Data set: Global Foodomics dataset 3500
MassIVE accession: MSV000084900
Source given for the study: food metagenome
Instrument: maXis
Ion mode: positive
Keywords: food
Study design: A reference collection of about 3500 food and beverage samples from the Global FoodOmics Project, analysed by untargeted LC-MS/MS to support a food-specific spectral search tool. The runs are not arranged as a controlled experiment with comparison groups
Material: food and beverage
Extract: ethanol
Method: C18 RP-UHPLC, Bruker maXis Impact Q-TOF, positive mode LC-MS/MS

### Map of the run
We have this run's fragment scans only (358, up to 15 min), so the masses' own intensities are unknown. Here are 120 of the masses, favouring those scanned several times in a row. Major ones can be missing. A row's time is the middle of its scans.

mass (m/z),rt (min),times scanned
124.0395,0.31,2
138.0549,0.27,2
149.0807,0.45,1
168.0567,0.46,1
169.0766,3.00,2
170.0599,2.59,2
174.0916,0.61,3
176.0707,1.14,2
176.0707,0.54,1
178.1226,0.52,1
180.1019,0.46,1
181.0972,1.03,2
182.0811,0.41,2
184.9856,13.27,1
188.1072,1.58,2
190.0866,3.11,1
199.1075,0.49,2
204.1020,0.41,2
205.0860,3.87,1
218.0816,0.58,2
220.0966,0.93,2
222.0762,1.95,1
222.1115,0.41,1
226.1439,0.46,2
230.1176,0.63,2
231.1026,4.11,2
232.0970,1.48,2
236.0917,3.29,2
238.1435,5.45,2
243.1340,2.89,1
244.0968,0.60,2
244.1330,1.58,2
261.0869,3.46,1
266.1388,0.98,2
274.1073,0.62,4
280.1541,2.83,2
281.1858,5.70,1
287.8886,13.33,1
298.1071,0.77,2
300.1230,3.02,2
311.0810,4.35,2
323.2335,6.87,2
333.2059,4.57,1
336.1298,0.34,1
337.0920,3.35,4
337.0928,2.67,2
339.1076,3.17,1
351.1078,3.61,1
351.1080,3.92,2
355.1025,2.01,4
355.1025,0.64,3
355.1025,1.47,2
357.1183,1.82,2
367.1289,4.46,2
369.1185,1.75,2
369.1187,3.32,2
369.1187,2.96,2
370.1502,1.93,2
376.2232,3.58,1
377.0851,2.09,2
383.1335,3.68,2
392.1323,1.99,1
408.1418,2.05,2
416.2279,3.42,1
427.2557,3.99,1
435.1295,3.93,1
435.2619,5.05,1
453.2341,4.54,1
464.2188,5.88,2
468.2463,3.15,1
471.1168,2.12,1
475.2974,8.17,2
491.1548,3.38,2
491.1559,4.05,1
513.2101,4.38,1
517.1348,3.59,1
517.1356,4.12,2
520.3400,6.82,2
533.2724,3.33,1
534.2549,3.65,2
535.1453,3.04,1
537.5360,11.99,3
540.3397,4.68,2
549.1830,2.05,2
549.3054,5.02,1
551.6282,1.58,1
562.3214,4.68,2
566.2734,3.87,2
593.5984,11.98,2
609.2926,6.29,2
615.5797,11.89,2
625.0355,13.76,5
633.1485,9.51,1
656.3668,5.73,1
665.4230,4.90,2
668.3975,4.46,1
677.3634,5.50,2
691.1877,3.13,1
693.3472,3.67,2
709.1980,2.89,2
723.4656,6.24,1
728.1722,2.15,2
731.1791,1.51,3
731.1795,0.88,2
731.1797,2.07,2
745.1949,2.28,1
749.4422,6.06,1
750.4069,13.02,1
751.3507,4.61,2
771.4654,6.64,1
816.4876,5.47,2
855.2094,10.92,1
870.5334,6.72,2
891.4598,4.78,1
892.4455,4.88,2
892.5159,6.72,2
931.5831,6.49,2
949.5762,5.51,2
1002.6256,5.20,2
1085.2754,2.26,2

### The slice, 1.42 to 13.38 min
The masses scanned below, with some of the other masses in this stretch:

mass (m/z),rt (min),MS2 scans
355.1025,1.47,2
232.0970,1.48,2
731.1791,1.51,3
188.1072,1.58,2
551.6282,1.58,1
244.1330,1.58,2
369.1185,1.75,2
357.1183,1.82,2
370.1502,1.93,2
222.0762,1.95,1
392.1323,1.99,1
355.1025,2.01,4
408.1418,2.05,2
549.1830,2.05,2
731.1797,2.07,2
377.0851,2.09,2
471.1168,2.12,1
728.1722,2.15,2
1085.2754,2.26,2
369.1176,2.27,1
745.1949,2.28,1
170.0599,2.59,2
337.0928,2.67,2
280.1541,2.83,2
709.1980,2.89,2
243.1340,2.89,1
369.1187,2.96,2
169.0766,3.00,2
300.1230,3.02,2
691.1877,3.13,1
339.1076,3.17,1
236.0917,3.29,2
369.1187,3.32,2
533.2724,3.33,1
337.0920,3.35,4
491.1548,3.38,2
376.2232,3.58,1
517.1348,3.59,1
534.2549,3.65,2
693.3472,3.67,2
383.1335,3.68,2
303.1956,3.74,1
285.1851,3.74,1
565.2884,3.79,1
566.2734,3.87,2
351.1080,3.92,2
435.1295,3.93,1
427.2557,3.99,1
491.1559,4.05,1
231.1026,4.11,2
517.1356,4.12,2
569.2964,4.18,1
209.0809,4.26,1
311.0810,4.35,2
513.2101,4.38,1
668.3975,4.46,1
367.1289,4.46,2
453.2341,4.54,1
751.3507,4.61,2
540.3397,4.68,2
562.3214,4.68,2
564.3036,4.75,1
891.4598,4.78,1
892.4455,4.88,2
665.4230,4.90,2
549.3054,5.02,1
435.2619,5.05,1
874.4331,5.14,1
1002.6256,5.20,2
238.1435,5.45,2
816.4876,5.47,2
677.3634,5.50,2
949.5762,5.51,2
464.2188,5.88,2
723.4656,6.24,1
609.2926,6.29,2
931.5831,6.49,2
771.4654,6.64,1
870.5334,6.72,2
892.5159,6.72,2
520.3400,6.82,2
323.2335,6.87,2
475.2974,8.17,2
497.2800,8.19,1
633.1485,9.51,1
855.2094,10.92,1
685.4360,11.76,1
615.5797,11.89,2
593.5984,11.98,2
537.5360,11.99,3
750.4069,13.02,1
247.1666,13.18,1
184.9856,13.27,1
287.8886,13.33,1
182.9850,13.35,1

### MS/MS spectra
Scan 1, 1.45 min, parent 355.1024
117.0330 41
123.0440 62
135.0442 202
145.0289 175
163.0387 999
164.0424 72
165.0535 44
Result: [M+H]+ of Chlorogenic Acid (C16H18O9); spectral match. C(=O)(O)C1(O)CC(O)C(O)C(OC(=O)C=Cc2ccc(O)c(O)c2)C1 The spectrum does not separate it from Cryptochlorogenic acid (O=C(C=Cc1ccc(O)c(O)c1)OC1C(O)CC(O)(C(=O)O)CC1O).
Fragment ions:
- 117.0330 C8H5O+
- 135.0442 C8H7O2+
- 145.0289 C9H5O2+
- 163.0387 C9H7O3+

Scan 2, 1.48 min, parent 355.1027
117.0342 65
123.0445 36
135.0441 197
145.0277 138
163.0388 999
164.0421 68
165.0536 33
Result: [M+H]+, C16H18O9, Oc1ccc(C=CC(=O)OC2CC(O)(C(=O)O)CC(O)C2O)cc1O, Chlorogenic Acid [level 2] Alternative with the same formula: Cryptochlorogenic acid (O=C(C=Cc1ccc(O)c(O)c1)OC1C(O)CC(O)(C(=O)O)CC1O).
Fragment ions:
- 117.0342 C8H5O+
- 135.0441 C8H7O2+
- 145.0277 C9H5O2+
- 163.0388 C9H7O3+

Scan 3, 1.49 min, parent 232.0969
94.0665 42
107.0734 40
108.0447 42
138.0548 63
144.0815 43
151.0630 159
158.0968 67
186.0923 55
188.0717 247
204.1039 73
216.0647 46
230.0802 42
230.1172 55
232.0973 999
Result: Composition C13H14NO3+; not identified further. Estimated probability 0.99.
Fragment ions:
- 107.0734 C7H9N+•
- 108.0447 C6H6NO+
- 138.0548 C7H8NO2+
- 144.0815 C10H10N+
- 151.0630 C8H9NO2+•
- 158.0968 C11H12N+
- 186.0923 C12H12NO+
- 188.0717 C11H10NO2+
- 232.0973 C13H14NO3+ (precursor)

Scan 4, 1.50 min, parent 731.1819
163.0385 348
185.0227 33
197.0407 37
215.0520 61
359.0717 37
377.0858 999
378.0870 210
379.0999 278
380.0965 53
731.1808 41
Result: Elutes with scan 1, and the two masses fit one molecule, C16H18O9, as [M+H]+ there and [2M+Na]+ here. The ion is then C32H36NaO18+.
Fragment ions:
- 163.0385 C9H7O3+
- 215.0520 C7H12NaO6+
- 379.0999 C16H20NaO9+
- 731.1808 C32H36NaO18+ (precursor)

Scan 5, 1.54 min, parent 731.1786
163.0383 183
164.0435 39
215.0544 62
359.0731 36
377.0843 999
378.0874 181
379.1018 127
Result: Appears at about the same time as scan 1, and together they fit one molecule, C16H18O9, as [M+H]+ there and [2M+Na]+ here. So this ion is probably C32H36NaO18+.
Fragment ions:
- 163.0383 C9H7O3+
- 215.0544 C9H11O6+
- 377.0843 C16H18NaO9+

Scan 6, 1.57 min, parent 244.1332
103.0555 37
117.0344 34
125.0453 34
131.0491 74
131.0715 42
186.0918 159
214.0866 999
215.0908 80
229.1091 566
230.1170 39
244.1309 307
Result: C15H18NO2+; most likely C15H17NO2 as [M+H]+. No structure assigned. Estimated probability 0.90.
Fragment ions:
- 131.0491 C9H7O+
- 186.0918 C12H12NO+
- 214.0866 C13H12NO2+
- 229.1091 C14H15NO2+•
- 244.1309 C15H18NO2+ (precursor)
Ranked candidates for C15H17NO2 [M+H]+:
- 5,8-dimethoxy-1,2,3,4-tetrahydroacridine, COc1ccc(OC)c2nc3c(cc12)CCCC3 0.13
- other 0.87

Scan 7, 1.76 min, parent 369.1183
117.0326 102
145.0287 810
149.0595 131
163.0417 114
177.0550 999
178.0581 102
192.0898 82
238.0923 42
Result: 3-O-Feruloylquinic acid, COc1cc(C=CC(=O)OC2CC(O)(C(=O)O)CC(O)C2O)ccc1O or a close isomer (C17H20O9, [M+H]+). Estimated probability 0.96. Likely class: Organooxygen compounds.
Fragment ions:
- 145.0287 C9H5O2+
- 149.0595 C9H9O2+
- 177.0550 C10H9O3+
Ranked candidates for C17H20O9 [M+H]+:
- 3-O-Feruloylquinic acid, COc1cc(C=CC(=O)OC2CC(O)(C(=O)O)CC(O)C2O)ccc1O 0.34
- COc1ccc(C=CC(=O)OC2CC(O)(C(=O)O)CC(O)C2O)cc1O 0.08
- 4-Feruloylquinic acid, COc1cc(C=CC(=O)OC2C(O)CC(O)(C(=O)O)CC2O)ccc1O 0.04
- other 0.54

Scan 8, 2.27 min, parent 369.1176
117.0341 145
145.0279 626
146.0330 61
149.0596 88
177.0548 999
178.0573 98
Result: 3-O-Feruloylquinic acid, COc1cc(C=CC(=O)OC2CC(O)(C(=O)O)CC(O)C2O)ccc1O or a close isomer (C17H20O9, [M+H]+). Estimated probability 0.97. Likely class: Organooxygen compounds.
Fragment ions:
- 117.0341 C8H5O+
- 145.0279 C9H5O2+
- 149.0596 C9H9O2+
- 177.0548 C10H9O3+
Ranked candidates for C17H20O9 [M+H]+:
- 3-O-Feruloylquinic acid, COc1cc(C=CC(=O)OC2CC(O)(C(=O)O)CC(O)C2O)ccc1O 0.35
- COc1ccc(C=CC(=O)OC2CC(O)(C(=O)O)CC(O)C2O)cc1O 0.08
- 4-Feruloylquinic acid, COc1cc(C=CC(=O)OC2C(O)CC(O)(C(=O)O)CC2O)ccc1O 0.04
- other 0.53

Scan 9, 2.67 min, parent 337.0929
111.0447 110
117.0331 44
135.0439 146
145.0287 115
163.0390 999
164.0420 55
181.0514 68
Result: C16H17O8+; most likely C16H16O8 as [M+H]+. No structure assigned. Estimated probability 0.81. Likely class: Cinnamic acids and derivatives.
Fragment ions:
- 111.0447 C6H7O2+
- 117.0331 C8H5O+
- 135.0439 C8H7O2+
- 145.0287 C9H5O2+
- 163.0390 C9H7O3+
Ranked candidates for C16H16O8 [M+H]+:
- Dactylifric acid, O=C(C=Cc1ccc(O)c(O)c1)OC1C=C(C(=O)O)CC(O)C1O 0.14
- 3-Caffeoylquinic acid lactone, O=C(C=Cc1ccc(O)c(O)c1)OC1CC2(O)CC(OC2=O)C1O 0.09
- 4-o-caffeoylshikimic acid, O=C(C=Cc1ccc(O)c(O)c1)OC1C(O)C=C(C(=O)O)CC1O 0.07
- O=C(C=Cc1ccc(O)c(O)c1)OC12CC(O)C(O)C(C1)OC2=O 0.05
- other 0.65

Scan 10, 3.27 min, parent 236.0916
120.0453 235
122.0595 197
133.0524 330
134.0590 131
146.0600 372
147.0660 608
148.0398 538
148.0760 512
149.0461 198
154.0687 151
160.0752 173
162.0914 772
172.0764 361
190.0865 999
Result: C12H14NO4+; most likely C12H13NO4 as [M+H]+. No structure assigned. Estimated probability 0.96.
Fragment ions:
- 120.0453 C7H6NO+
- 122.0595 C7H8NO+
- 133.0524 C8H7NO+•
- 146.0600 C9H8NO+
- 147.0660 C6H11O4+
- 148.0398 C8H6NO2+
- 148.0760 C9H10NO+
- 160.0752 C10H10NO+
- 162.0914 C10H12NO+
- 172.0764 C11H10NO+
- 190.0865 C11H12NO2+

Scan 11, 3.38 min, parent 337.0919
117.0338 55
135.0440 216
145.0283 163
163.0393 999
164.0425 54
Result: C16H17O8+; most likely C16H16O8 as [M+H]+. No structure assigned. Estimated probability 0.81. Likely class: Cinnamic acids and derivatives.
Fragment ions:
- 117.0338 C8H5O+
- 135.0440 C8H7O2+
- 145.0283 C9H5O2+
- 163.0393 C9H7O3+
Ranked candidates for C16H16O8 [M+H]+:
- Dactylifric acid, O=C(C=Cc1ccc(O)c(O)c1)OC1C=C(C(=O)O)CC(O)C1O 0.14
- 3-Caffeoylquinic acid lactone, O=C(C=Cc1ccc(O)c(O)c1)OC1CC2(O)CC(OC2=O)C1O 0.09
- 4-o-caffeoylshikimic acid, O=C(C=Cc1ccc(O)c(O)c1)OC1C(O)C=C(C(=O)O)CC1O 0.07
- O=C(C=Cc1ccc(O)c(O)c1)OC12CC(O)C(O)C(C1)OC2=O 0.05
- other 0.65

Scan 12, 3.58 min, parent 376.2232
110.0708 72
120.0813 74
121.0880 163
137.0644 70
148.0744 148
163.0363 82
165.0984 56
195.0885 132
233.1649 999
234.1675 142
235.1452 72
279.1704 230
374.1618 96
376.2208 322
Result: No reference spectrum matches. Formula: undetermined. By mass alone: 120.0813 C8H10N+, 110.0708 C5H8N3+.

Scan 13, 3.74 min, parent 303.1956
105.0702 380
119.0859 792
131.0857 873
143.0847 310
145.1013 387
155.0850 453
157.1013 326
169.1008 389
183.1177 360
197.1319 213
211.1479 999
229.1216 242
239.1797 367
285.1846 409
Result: Composition C19H27O3+; not identified further. Estimated probability 1.00.
Fragment ions:
- 105.0702 C8H9+
- 119.0859 C9H11+
- 131.0857 C10H11+
- 143.0847 C11H11+
- 145.1013 C11H13+
- 155.0850 C12H11+
- 157.1013 C12H13+
- 169.1008 C13H13+
- 183.1177 C14H15+
- 197.1319 C15H17+
- 211.1479 C16H19+
- 229.1216 C15H17O2+
- 239.1797 C18H23+
- 285.1846 C19H25O2+

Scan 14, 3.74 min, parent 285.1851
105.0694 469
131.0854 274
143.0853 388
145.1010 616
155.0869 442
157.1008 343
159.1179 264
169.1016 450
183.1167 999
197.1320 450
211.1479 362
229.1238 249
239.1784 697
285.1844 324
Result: Composition C19H25O2+; not identified further. Estimated probability 0.99.
Fragment ions:
- 105.0694 C8H9+
- 131.0854 C10H11+
- 143.0853 C11H11+
- 145.1010 C11H13+
- 157.1008 C12H13+
- 159.1179 C12H15+
- 169.1016 C13H13+
- 183.1167 C14H15+
- 197.1320 C15H17+
- 211.1479 C16H19+
- 285.1844 C19H25O2+ (precursor)

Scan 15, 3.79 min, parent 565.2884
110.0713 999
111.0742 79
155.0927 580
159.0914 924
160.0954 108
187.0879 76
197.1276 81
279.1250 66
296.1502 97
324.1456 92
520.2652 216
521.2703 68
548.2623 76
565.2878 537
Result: C28H37N8O5+; most likely C28H36N8O5 as [M+H]+. No structure assigned. Estimated probability 1.00. Likely class: Polypeptides.
Fragment ions:
- 110.0713 C5H8N3+
- 155.0927 C6H11N4O+
- 159.0914 C10H11N2+
- 279.1250 C16H15N4O+
- 324.1456 C17H18N5O2+
- 520.2652 C27H34N7O4+
- 548.2623 C28H34N7O5+
- 565.2878 C28H37N8O5+ (precursor)
Ranked candidates for C28H36N8O5 [M+H]+:
- CC(C)CC(NC(=O)C1CCC(=O)N1)C(=O)NC(Cc1c[nH]c2ccccc12)C(=O)NC(Cc1cnc[nH]1)C(N)=O (in silico) 0.12
- CCC(C)C(NC(=O)C1CCC(=O)N1)C(=O)NC(Cc1c[nH]c2ccccc12)C(=O)NC(Cc1cnc[nH]1)C(N)=O (in silico) 0.06
- other 0.82

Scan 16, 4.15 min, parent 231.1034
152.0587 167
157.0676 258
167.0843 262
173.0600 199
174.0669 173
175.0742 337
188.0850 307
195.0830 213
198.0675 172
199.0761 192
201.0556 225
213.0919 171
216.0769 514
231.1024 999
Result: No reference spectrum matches. Formula: undetermined. Precursor loses H2O to 213.0919, 2 H2O to 195.0830.

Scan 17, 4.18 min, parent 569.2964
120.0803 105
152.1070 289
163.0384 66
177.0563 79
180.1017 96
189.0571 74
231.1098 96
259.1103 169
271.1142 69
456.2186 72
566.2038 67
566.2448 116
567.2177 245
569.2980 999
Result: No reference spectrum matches. Formula: undetermined. By mass alone: 152.1070 C9H14NO+, 120.0803 C8H10N+.

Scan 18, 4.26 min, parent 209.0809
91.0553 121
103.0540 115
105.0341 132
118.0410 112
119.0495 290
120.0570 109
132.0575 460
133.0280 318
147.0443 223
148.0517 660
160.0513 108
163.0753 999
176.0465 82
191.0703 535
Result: C11H12O4, seen as [M+H]+. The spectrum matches 3,4-Dimethoxycinnamic acid, COc1ccc(C=CC(=O)O)cc1OC (MSI level 2). Isomers are not excluded. Class: Cinnamic acids and derivatives.
Fragment ions:
- 91.0553 C7H7+ benzyl/tropylium
- 103.0540 C8H7+
- 105.0341 C7H5O+
- 118.0410 C8H6O+•
- 119.0495 C8H7O+
- 120.0570 C8H8O+•
- 132.0575 C9H8O+•
- 133.0280 C8H5O2+
- 147.0443 C9H7O2+ coumaroyl acylium
- 148.0517 C9H8O2+•
- 160.0513 C10H8O2+•
- 163.0753 C10H11O2+
- 191.0703 C11H11O3+

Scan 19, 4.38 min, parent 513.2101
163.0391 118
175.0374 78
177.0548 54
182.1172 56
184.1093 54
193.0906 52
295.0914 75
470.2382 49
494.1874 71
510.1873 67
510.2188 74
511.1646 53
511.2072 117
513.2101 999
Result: Best ion formula, uncertain: C26H34NaO9+. A better scan would help confirm this.

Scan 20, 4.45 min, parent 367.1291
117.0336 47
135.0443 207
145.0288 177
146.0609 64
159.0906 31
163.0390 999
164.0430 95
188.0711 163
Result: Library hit: N-Caffeoyltryptophan; C20H18N2O5; [M+H]+; O=C(C=Cc1ccc(O)c(O)c1)NC(Cc1c[nH]c2ccccc12)C(=O)O. Class: Organic acids and derivatives > Carboxylic acids and derivatives.
Fragment ions:
- 117.0336 C8H5O+
- 135.0443 C8H7O2+ from *C=Cc1ccc(O)c(O)c1
- 145.0288 C9H5O2+
- 146.0609 C9H8NO+
- 163.0390 C9H7O3+ caffeoyl acylium
- 188.0711 C11H10NO2+ from *C(Cc1c[nH]c2ccccc12)C(=O)O

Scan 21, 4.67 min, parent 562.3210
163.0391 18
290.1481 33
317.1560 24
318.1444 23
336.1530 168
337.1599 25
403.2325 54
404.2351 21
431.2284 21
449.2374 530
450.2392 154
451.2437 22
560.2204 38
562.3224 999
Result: C26H45N5NaO7+; most likely C26H45N5O7 as [M+Na]+. No structure assigned. Estimated probability 0.92.
Fragment ions:
- 290.1481 C13H21N3NaO3+
- 318.1444 C16H20N3O4+
- 403.2325 C19H32N4NaO4+
- 449.2374 C20H34N4NaO6+
- 562.3224 C26H45N5NaO7+ (precursor)

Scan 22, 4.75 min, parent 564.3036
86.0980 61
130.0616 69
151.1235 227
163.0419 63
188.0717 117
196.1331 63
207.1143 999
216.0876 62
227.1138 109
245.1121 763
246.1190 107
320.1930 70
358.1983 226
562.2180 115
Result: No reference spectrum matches. Formula: undetermined. By mass alone: 151.1235 C9H15N2+.

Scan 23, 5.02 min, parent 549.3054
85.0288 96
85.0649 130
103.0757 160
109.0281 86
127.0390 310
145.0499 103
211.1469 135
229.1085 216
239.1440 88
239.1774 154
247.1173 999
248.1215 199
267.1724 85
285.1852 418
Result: Composition C30H45O9+; not identified further. Estimated probability 0.98. Likely class: Prenol lipids.
Fragment ions:
- 85.0288 C4H5O2+
- 85.0649 C5H9O+
- 103.0757 C5H11O2+
- 109.0281 C6H5O2+
- 127.0390 C6H7O3+
- 145.0499 C6H9O4+
- 239.1440 C17H19O+
- 247.1173 C11H19O6+
- 285.1852 C19H25O2+
Ranked candidates for C30H46O10 [M+H-H2O]+:
- C=C1C2CCC3C4(C)CC(OC5OC(CO)C(O)C(O)C5OC(=O)CC(C)C)CC(C(=O)O)C4CCC3(C2)C1O 0.08
- C=C1C2CCC3C4(C)CC(OC5OC(COC(=O)CC(C)C)C(O)C(O)C5O)CC(C(=O)O)C4CCC3(C2)C1O 0.06
- other 0.86

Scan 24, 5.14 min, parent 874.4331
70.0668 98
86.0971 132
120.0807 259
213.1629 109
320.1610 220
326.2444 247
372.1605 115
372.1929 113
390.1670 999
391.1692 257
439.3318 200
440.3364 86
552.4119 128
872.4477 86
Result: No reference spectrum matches. Formula: undetermined. By mass alone: 120.0807 C8H10N+, 86.0971 C5H12N+.

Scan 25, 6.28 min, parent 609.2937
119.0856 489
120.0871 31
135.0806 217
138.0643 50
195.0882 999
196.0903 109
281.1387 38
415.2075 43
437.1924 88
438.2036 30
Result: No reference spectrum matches. Formula: undetermined. By mass alone: 135.0806 C9H11O+, 119.0856 C9H11+.

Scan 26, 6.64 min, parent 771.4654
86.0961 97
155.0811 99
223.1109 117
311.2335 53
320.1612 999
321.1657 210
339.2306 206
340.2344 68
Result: Best ion formula, uncertain: C40H63N6O9+. Estimated probability 0.60.
Fragment ions:
- 86.0961 C5H12N+
- 155.0811 C7H11N2O2+
- 223.1109 C14H13N3+•
- 311.2335 C17H31N2O3+
- 320.1612 C16H22N3O4+

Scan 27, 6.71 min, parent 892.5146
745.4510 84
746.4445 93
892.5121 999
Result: Best ion formula, uncertain: C45H71N7NaO10+. A better scan would help confirm this. Estimated probability 0.78.

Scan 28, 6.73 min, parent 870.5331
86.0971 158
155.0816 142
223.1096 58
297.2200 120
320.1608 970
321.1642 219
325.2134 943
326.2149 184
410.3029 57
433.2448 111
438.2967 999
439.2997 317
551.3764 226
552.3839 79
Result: Best ion formula, uncertain: C45H72N7O10+. Estimated probability 0.64.
Fragment ions:
- 86.0971 C5H12N+
- 155.0816 C7H11N2O2+
- 297.2200 C19H27N3+•
- 551.3764 C24H51N6O8+

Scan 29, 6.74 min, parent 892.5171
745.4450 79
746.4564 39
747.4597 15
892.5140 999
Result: Best ion formula, uncertain: C45H71N7NaO10+. A better scan would help confirm this. Estimated probability 0.78.

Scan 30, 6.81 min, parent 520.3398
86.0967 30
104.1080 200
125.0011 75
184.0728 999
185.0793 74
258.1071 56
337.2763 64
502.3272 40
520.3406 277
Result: lysophosphatidylcholine; LPC 18:2; C26H50NO7P; [M+H]+.
Fragment ions:
- 104.1080 C5H14NO+
- 184.0728 C5H15NO4P+
- 520.3406 C26H51NO7P+ (precursor)

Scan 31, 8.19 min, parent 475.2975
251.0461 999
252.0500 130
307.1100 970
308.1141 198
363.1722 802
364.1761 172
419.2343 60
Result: C28H44O4P+; most likely C28H43O4P as [M+H]+. No structure assigned. Estimated probability 0.90. Likely class: Organic phosphoric acids and derivatives.
Fragment ions:
- 251.0461 C12H12O4P+
- 307.1100 C16H20O4P+
- 363.1722 C20H28O4P+
- 419.2343 C24H36O4P+

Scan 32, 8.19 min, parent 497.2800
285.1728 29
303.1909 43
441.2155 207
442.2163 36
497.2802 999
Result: Appears at about the same time as scan 31, and the two masses fit one molecule, C28H43O4P, as [M+H]+ there and [M+Na]+ here. Going by this scan only: Composition C32H37N2O3+; not identified further. A better scan would help confirm this.

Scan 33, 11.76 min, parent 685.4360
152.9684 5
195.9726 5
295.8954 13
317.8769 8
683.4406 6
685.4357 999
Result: Best ion formula, uncertain: C42H63NaO4P+. This ion alone may not settle the call.

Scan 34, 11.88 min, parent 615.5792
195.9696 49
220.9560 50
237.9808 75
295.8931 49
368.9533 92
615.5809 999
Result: Likely inorganic or metal-containing ion. Estimated probability 0.80.

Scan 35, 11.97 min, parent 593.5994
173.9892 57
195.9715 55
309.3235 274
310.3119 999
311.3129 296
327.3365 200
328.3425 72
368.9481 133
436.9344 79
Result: [M+H]+ of C38H76N2O2; a weak lead is CCCCCCCCCCCCCCCCCC(=O)NCCNC(=O)CCCCCCCCCCCCCCCCC or something close to it. A better scan would help confirm this. Estimated probability 0.65.
Fragment ions:
- 310.3119 C20H40NO+
- 327.3365 C20H43N2O+

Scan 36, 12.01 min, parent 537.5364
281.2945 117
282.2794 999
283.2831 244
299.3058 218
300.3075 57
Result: [M+H]+ of C34H68N2O2; a weak lead is N-[2-(hexadecanoylamino)ethyl]hexadecanamide, CCCCCCCCCCCCCCCC(=O)NCCNC(=O)CCCCCCCCCCCCCCC or something close to it. Estimated probability 0.68. Likely class: Fatty Acyls.
Fragment ions:
- 281.2945 C18H37N2+
- 282.2794 C18H36NO+
- 299.3058 C18H39N2O+

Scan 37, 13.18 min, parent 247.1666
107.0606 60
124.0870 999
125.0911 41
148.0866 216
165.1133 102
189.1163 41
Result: Best ion formula, uncertain: C12H19N6+. Estimated probability 0.74.
Fragment ions:
- 107.0606 C6H7N2+
- 124.0870 C6H10N3+
- 148.0866 C8H10N3+
- 165.1133 C8H13N4+

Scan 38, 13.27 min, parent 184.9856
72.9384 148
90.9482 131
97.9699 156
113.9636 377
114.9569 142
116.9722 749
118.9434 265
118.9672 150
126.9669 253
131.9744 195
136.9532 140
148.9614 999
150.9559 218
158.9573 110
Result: Likely inorganic or metal-containing ion. Estimated probability 0.80.

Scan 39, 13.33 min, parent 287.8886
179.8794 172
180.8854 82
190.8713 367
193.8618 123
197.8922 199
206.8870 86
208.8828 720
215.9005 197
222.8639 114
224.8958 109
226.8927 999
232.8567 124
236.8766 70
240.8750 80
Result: Likely inorganic or metal-containing ion. Estimated probability 0.80.

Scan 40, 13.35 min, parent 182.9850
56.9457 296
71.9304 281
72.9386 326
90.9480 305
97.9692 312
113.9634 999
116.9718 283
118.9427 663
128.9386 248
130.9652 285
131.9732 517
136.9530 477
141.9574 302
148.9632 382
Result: Likely inorganic or metal-containing ion. Estimated probability 0.80.

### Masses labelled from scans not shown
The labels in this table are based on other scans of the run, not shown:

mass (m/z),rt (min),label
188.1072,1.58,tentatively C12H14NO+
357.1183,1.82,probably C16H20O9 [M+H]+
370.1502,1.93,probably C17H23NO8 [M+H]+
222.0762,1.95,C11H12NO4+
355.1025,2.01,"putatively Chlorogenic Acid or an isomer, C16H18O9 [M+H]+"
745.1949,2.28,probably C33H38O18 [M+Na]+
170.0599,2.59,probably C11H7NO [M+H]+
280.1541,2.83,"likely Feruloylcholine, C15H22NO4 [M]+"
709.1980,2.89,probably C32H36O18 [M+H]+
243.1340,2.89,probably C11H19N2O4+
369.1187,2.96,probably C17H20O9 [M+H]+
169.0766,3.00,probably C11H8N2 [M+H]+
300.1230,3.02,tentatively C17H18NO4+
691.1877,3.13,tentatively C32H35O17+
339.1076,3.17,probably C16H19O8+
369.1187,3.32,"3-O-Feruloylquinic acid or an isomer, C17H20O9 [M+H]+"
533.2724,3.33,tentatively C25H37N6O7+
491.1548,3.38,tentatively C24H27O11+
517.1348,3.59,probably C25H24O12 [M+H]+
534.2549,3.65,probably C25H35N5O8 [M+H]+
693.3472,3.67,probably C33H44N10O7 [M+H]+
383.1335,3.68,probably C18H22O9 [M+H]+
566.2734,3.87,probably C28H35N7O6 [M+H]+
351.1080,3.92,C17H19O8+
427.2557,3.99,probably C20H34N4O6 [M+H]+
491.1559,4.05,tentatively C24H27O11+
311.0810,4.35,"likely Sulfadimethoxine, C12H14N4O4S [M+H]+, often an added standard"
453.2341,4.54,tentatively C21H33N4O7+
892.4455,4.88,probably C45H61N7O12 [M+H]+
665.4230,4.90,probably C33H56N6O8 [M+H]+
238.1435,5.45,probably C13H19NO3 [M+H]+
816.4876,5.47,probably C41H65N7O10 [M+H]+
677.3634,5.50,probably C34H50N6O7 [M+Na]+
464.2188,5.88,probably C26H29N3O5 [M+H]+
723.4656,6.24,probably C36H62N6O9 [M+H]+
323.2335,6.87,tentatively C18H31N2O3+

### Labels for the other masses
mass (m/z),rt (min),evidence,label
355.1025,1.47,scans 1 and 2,"putatively Chlorogenic Acid or an isomer, C16H18O9 [M+H]+"
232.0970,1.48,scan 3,C13H14NO3+
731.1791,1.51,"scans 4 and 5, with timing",probably [2M+Na]+ of the molecule that gives 355.1025 (putatively Chlorogenic Acid or an isomer)
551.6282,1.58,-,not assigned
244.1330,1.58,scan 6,probably C15H17NO2 [M+H]+
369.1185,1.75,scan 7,"3-O-Feruloylquinic acid or an isomer, C17H20O9 [M+H]+"
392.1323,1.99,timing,probably [M+Na]+ of the molecule that gives 370.1502 (C17H23NO8)
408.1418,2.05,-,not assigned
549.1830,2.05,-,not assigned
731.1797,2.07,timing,probably [2M+Na]+ of the molecule that gives 355.1025 (putatively Chlorogenic Acid or an isomer)
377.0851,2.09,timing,probably [M+Na]+ of the molecule that gives 355.1025 (putatively Chlorogenic Acid or an isomer)
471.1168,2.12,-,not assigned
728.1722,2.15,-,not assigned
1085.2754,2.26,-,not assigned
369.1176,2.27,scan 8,"3-O-Feruloylquinic acid or an isomer, C17H20O9 [M+H]+"
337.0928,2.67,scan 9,probably C16H16O8 [M+H]+
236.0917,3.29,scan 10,probably C12H13NO4 [M+H]+
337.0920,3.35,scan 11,probably C16H16O8 [M+H]+
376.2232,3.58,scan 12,not assigned
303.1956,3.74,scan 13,C19H27O3+
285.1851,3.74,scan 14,C19H25O2+
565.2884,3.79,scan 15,probably C28H36N8O5 [M+H]+
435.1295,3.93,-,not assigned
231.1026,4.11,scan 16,not assigned
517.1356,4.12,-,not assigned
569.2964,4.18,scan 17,not assigned
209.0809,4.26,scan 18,"putatively 3,4-Dimethoxycinnamic acid, C11H12O4 [M+H]+"
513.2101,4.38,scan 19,tentatively C26H34NaO9+
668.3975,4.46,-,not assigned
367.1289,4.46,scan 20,"putatively N-Caffeoyltryptophan, C20H18N2O5 [M+H]+"
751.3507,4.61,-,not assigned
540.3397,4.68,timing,probably [M+H]+ of the molecule that gives 562.3214 (C26H45N5O7)
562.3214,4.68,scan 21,probably C26H45N5O7 [M+Na]+
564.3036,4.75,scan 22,not assigned
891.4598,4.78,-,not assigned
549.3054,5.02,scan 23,C30H45O9+
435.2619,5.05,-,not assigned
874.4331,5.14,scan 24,not assigned
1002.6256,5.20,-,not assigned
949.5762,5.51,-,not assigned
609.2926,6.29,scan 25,not assigned
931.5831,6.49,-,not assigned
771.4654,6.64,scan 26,tentatively C40H63N6O9+
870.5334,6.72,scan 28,tentatively C45H72N7O10+
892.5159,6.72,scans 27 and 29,tentatively C45H71N7NaO10+
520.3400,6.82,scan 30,"LPC 18:2, C26H50NO7P [M+H]+"
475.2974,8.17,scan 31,probably C28H43O4P [M+H]+
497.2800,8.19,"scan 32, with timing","probably C32H37N2O3+, though it may just be [M+Na]+ of the molecule that gives 475.2974 (C28H43O4P)"
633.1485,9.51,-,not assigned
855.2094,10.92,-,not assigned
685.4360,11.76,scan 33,tentatively C42H63NaO4P+
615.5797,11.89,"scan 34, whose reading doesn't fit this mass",not assigned
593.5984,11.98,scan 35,"tentatively CCCCCCCCCCCCCCCCCC(=O)NCCNC(=O)CCCCCCCCCCCCCCCCC or an isomer, C38H76N2O2 [M+H]+, usually a lab contaminant"
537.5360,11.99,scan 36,"tentatively N-[2-(hexadecanoylamino)ethyl]hexadecanamide or an isomer, C34H68N2O2 [M+H]+, usually a lab contaminant"
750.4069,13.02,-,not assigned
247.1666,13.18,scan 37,tentatively C12H19N6+
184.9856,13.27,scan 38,probably an inorganic or metal-containing ion
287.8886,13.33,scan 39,probably an inorganic or metal-containing ion
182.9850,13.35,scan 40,probably an inorganic or metal-containing ion

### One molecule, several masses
- At 1.47 min, 2 masses probably come from one molecule, putatively Chlorogenic Acid or an isomer (C16H18O9): 355.1025 [M+H]+ and 731.1791 [2M+Na]+.
- At 1.93 min, 2 masses probably come from one molecule, C17H23NO8: 370.1502 [M+H]+ and 392.1323 [M+Na]+.
- At 2.01 min, 3 masses probably come from one molecule, putatively Chlorogenic Acid or an isomer (C16H18O9): 355.1025 [M+H]+, 377.0851 [M+Na]+ and 731.1797 [2M+Na]+.
- At 4.68 min, 2 masses probably come from one molecule, C26H45N5O7: 562.3214 [M+Na]+ and 540.3397 [M+H]+.